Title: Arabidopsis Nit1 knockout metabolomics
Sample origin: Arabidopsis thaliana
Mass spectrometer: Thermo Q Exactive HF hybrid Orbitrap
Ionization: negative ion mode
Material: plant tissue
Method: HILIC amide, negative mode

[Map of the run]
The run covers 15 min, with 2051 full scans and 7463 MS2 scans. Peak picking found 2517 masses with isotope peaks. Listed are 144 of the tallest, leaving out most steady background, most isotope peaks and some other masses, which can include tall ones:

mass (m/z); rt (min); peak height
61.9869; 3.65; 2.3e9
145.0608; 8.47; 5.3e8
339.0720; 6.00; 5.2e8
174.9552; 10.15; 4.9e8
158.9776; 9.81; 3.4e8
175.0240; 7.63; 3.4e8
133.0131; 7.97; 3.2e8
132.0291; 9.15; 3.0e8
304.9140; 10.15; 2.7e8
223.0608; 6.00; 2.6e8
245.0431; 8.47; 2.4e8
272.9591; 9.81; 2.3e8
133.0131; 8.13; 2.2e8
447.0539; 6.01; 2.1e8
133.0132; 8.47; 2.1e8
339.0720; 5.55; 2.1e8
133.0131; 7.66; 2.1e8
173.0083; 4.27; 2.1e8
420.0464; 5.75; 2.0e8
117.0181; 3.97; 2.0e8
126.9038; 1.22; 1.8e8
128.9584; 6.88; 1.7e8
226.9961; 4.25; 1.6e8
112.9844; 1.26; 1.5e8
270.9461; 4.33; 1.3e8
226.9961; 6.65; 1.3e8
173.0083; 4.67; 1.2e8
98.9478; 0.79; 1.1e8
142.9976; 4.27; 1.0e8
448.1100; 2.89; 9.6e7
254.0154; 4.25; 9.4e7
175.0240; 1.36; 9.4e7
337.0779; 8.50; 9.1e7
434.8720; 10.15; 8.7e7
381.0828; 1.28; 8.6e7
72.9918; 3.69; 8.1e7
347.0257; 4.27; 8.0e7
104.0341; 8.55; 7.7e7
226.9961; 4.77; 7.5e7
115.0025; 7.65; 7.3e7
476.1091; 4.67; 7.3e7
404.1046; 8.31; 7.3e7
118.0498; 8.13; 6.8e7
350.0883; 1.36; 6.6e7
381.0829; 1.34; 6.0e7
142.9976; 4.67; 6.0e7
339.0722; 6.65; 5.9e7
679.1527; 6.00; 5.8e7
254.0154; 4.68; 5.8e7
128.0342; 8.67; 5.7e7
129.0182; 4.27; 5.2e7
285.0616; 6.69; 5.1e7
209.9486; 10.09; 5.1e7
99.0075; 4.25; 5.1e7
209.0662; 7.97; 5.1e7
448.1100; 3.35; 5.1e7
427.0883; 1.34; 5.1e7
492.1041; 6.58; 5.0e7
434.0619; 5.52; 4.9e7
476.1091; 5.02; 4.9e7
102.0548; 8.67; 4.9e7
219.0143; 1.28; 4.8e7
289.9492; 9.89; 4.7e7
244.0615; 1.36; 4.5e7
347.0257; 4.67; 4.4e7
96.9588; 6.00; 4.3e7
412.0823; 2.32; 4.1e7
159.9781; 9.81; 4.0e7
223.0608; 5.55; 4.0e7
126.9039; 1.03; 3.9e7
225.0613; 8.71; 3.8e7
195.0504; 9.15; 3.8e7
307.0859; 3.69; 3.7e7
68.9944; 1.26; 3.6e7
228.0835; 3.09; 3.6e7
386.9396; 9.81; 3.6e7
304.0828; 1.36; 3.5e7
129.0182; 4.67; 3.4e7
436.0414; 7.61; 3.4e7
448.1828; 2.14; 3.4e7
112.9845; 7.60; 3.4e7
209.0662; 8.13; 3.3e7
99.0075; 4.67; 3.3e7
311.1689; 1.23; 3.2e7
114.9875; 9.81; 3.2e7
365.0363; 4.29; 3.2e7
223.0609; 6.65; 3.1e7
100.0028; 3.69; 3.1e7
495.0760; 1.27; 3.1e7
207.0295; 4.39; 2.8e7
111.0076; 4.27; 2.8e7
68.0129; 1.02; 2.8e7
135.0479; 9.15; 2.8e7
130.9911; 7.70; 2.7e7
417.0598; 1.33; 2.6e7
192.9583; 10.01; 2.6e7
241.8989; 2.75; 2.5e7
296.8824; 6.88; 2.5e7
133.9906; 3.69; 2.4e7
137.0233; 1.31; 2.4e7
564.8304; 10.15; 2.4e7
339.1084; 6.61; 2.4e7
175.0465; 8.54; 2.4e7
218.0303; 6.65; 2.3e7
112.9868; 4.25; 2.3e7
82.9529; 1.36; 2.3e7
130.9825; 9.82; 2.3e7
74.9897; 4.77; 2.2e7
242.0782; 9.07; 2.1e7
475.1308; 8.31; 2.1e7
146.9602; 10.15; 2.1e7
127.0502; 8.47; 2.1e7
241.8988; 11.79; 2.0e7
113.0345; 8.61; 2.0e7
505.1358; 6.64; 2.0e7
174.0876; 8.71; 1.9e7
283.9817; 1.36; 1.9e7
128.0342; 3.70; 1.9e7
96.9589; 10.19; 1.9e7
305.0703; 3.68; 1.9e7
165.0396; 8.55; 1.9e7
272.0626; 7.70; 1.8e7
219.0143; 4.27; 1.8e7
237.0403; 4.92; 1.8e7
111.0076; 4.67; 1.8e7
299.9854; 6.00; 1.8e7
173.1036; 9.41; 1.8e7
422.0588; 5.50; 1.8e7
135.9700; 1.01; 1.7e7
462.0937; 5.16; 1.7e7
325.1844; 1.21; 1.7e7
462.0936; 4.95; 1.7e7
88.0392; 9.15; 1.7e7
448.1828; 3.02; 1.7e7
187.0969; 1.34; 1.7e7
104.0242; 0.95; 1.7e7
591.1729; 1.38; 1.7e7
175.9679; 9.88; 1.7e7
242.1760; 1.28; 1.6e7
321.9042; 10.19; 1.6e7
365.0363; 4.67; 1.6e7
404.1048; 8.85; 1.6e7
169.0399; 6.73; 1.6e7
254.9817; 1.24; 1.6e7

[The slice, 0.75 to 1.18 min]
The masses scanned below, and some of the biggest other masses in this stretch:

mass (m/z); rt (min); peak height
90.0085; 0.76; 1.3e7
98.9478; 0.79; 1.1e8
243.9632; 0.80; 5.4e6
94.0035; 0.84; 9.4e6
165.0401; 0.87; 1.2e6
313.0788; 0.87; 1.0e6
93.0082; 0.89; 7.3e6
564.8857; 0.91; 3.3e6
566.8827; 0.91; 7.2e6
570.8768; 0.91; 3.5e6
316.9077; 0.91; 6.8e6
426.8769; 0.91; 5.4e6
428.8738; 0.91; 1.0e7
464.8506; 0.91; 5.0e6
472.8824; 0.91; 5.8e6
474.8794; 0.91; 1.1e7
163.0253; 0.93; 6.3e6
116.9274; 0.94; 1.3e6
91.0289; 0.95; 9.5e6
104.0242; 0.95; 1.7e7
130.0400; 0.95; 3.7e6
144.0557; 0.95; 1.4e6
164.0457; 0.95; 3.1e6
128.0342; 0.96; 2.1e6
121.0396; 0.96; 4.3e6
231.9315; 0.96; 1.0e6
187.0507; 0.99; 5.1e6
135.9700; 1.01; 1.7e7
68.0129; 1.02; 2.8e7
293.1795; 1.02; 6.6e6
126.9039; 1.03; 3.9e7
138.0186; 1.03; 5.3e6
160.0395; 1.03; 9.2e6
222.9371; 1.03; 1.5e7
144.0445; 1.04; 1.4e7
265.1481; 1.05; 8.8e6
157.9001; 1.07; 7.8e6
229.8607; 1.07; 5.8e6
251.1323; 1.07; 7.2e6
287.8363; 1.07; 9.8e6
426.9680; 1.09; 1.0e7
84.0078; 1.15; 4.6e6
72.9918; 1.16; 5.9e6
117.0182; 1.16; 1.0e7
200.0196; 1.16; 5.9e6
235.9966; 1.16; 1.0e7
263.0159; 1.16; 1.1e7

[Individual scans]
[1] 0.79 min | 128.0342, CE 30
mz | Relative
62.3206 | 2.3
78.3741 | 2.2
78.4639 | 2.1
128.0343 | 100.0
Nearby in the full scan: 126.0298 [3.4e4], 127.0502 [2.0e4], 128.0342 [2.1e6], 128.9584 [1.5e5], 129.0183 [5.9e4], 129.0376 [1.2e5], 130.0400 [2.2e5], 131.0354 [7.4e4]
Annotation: Best ion formula, uncertain: C5H6NO3-. A better scan would help confirm this.

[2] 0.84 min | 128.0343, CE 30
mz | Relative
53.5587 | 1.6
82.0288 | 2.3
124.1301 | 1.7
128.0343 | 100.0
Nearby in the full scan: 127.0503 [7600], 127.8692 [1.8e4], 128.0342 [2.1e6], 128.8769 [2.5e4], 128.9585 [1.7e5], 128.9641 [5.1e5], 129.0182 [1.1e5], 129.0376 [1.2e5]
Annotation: Best ion formula, uncertain: C5H6NO3-. A better scan would help confirm this.

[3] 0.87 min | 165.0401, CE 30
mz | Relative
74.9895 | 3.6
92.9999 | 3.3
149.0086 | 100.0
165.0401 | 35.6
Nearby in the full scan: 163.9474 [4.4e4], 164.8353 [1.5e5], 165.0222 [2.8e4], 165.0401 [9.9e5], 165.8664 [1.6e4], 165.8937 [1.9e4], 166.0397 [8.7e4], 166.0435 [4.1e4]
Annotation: Candidate ion formulas, none certain: C6H13OS2-, score 0.30.

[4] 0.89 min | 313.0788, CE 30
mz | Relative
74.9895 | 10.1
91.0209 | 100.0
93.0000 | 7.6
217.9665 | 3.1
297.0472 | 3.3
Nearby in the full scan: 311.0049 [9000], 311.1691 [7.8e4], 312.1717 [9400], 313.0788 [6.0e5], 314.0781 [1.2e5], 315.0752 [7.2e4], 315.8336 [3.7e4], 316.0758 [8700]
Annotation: Candidate ion formulas, none certain: C11H21O6S2-, score 0.24; C12H17N4O2S2-, score 0.16.

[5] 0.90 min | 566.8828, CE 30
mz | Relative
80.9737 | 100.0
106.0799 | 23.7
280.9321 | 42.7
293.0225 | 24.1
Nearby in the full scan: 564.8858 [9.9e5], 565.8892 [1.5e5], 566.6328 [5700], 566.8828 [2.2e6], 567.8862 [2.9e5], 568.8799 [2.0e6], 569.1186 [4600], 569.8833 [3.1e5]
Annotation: Likely inorganic or metal-containing ion.

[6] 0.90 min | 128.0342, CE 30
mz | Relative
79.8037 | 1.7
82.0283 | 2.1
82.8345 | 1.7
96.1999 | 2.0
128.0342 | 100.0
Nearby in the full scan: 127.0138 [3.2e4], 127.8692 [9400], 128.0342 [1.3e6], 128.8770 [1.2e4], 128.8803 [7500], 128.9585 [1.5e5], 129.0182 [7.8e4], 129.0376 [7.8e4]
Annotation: Best ion formula, uncertain: C5H6NO3-. A better scan would help confirm this.

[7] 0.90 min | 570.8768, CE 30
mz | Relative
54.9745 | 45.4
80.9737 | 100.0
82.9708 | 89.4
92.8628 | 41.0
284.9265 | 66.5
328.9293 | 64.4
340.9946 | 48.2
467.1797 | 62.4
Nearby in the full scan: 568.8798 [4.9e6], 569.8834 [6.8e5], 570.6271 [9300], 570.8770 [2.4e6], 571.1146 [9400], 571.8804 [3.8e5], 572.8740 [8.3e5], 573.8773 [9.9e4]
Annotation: Likely inorganic or metal-containing ion.

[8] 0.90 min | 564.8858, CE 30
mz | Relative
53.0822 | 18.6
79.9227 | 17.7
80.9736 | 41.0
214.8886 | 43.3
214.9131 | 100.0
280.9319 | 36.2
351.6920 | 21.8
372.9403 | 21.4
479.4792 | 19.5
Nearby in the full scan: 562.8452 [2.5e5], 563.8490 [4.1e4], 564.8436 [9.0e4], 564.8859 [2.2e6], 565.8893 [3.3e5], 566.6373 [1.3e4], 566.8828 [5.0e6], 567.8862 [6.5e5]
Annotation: Likely inorganic or metal-containing ion.

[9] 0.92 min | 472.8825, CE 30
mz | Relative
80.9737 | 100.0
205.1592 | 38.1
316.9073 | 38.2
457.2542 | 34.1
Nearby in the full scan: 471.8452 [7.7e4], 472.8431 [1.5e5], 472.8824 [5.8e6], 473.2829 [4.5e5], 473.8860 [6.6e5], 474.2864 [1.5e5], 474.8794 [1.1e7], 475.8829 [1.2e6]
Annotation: Best ion formula, uncertain: C10H16Cl6O6P-.

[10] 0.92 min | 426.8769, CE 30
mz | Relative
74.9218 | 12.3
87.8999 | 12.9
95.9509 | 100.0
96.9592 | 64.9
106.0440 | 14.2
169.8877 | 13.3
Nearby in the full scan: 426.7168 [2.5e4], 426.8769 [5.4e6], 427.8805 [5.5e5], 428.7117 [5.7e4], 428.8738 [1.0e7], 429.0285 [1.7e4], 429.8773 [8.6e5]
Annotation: Likely inorganic or metal-containing ion.

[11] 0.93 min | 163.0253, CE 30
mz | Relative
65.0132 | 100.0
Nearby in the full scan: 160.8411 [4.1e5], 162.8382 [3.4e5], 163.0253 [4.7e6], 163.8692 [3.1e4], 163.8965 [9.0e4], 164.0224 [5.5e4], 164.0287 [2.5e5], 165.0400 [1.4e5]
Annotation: Composition C5H7O6-; not identified further. This ion alone may not settle the call. Some main peaks are unassigned, so the spectrum may be mixed.

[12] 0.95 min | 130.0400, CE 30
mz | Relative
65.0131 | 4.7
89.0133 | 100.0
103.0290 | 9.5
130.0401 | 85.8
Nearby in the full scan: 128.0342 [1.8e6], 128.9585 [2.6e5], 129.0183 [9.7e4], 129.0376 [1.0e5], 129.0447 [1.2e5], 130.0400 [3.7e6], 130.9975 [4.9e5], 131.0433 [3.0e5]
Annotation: Likely formula C7H5N3 ([M-H]-, ion C7H4N3-).
Peak formulas, by exact mass:
  65.0131: C3HN2- loss of C4H3N
  130.0401: C7H4N3- (precursor)

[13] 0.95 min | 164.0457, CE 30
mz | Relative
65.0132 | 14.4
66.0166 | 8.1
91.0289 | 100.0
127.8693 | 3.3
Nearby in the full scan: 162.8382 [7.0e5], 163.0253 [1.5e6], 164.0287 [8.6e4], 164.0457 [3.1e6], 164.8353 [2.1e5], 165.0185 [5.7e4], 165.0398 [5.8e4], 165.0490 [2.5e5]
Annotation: Best ion formula, uncertain: C7H6N3O2-. This ion alone may not settle the call.
Peak formulas, by exact mass:
  65.0132: C3HN2- loss of C4H5NO2
  91.0289: C5H3N2- loss of C2H3NO2

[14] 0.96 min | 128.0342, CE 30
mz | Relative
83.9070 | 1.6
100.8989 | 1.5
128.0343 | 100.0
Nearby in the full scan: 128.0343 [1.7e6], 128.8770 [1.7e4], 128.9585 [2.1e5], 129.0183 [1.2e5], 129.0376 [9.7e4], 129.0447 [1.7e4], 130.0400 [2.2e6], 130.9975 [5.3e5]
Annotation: Best ion formula, uncertain: C5H6NO3-. A better scan would help confirm this.

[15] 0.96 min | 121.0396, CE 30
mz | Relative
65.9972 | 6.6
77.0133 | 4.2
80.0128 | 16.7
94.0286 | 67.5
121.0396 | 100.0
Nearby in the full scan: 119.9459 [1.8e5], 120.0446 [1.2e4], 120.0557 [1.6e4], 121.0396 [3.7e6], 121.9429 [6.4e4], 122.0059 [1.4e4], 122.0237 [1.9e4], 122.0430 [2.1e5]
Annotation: Likely formula C6H6N2O ([M-H]-, ion C6H5N2O-).
Peak formulas, by exact mass:
  65.9972: C3NO- loss of C3H5N
  77.0133: C4HN2- loss of C2H4O
  80.0128: C4H2NO- loss of C2H3N
  94.0286: C5H4NO- loss of HCN
  121.0396: C6H5N2O- (precursor)

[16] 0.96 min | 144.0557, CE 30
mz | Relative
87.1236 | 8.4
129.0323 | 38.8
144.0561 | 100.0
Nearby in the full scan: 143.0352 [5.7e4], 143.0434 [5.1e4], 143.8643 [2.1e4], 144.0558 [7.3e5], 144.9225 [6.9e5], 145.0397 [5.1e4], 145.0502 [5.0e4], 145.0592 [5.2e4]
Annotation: Likely formula C8H7N3 ([M-H]-, ion C8H6N3-). A better scan would help confirm this.

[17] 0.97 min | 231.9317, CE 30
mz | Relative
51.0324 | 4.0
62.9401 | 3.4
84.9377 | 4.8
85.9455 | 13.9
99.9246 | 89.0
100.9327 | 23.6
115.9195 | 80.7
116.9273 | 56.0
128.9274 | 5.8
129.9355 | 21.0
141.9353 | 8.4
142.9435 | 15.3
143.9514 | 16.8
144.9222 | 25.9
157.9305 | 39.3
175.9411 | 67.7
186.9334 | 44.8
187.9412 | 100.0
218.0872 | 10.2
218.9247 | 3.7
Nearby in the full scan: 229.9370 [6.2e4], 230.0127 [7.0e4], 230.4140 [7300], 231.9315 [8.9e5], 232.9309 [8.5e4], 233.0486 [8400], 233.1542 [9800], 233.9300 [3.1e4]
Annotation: Likely inorganic or metal-containing ion.

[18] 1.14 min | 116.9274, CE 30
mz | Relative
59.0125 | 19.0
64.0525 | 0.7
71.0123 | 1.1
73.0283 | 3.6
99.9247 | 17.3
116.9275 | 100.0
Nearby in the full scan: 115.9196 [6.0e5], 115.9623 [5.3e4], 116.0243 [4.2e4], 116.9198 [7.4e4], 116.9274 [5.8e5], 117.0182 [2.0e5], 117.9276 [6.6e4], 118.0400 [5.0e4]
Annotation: Not annotated.

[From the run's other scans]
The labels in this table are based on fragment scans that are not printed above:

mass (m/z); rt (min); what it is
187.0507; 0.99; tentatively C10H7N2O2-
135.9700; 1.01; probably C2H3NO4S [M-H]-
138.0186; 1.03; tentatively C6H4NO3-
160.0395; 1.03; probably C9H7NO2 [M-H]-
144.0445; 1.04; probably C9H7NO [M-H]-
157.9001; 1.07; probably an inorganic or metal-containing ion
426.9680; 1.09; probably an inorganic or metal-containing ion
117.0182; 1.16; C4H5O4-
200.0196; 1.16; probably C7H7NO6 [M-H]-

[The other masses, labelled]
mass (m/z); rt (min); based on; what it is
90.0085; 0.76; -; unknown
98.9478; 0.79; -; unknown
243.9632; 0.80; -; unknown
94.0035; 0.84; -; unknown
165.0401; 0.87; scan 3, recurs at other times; unknown (perhaps background, or a peak's tail)
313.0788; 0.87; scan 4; unknown
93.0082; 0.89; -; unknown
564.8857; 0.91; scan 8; probably an inorganic or metal-containing ion
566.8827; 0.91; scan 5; probably an inorganic or metal-containing ion
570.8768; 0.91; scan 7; probably an inorganic or metal-containing ion
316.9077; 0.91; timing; probably an in-source fragment of the molecule that gives 472.8824 (tentatively C10H16Cl6O6P-)
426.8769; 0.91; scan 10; probably an inorganic or metal-containing ion
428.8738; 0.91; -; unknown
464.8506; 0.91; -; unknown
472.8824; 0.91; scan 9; tentatively C10H16Cl6O6P-
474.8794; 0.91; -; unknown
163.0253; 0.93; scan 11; probably C5H7O6- (the spectrum may be mixed)
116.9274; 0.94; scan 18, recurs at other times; unknown (perhaps background, or a peak's tail)
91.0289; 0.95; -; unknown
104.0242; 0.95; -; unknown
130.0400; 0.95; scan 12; probably C7H5N3 [M-H]-
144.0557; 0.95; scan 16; probably C8H7N3 [M-H]-
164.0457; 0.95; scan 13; tentatively C7H6N3O2-
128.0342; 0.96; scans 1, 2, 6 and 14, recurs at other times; tentatively C5H6NO3- (perhaps background, or a peak's tail)
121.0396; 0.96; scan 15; probably C6H6N2O [M-H]-
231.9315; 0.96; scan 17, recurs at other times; probably an inorganic or metal-containing ion (perhaps background, or a peak's tail)
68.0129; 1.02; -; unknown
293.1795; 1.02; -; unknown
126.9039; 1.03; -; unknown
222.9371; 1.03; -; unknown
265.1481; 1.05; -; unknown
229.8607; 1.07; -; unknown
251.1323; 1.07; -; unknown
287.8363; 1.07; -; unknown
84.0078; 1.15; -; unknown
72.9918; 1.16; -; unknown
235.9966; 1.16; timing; probably [M+Cl]- of the molecule that gives 200.0196 (C7H7NO6)
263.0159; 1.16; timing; probably [M+NO3]- of the molecule that gives 200.0196 (C7H7NO6)

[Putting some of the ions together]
- At 1.16 min, 3 masses probably come from one molecule, C7H7NO6: 200.0196 [M-H]-, 235.9966 [M+Cl]- and 263.0159 [M+NO3]-.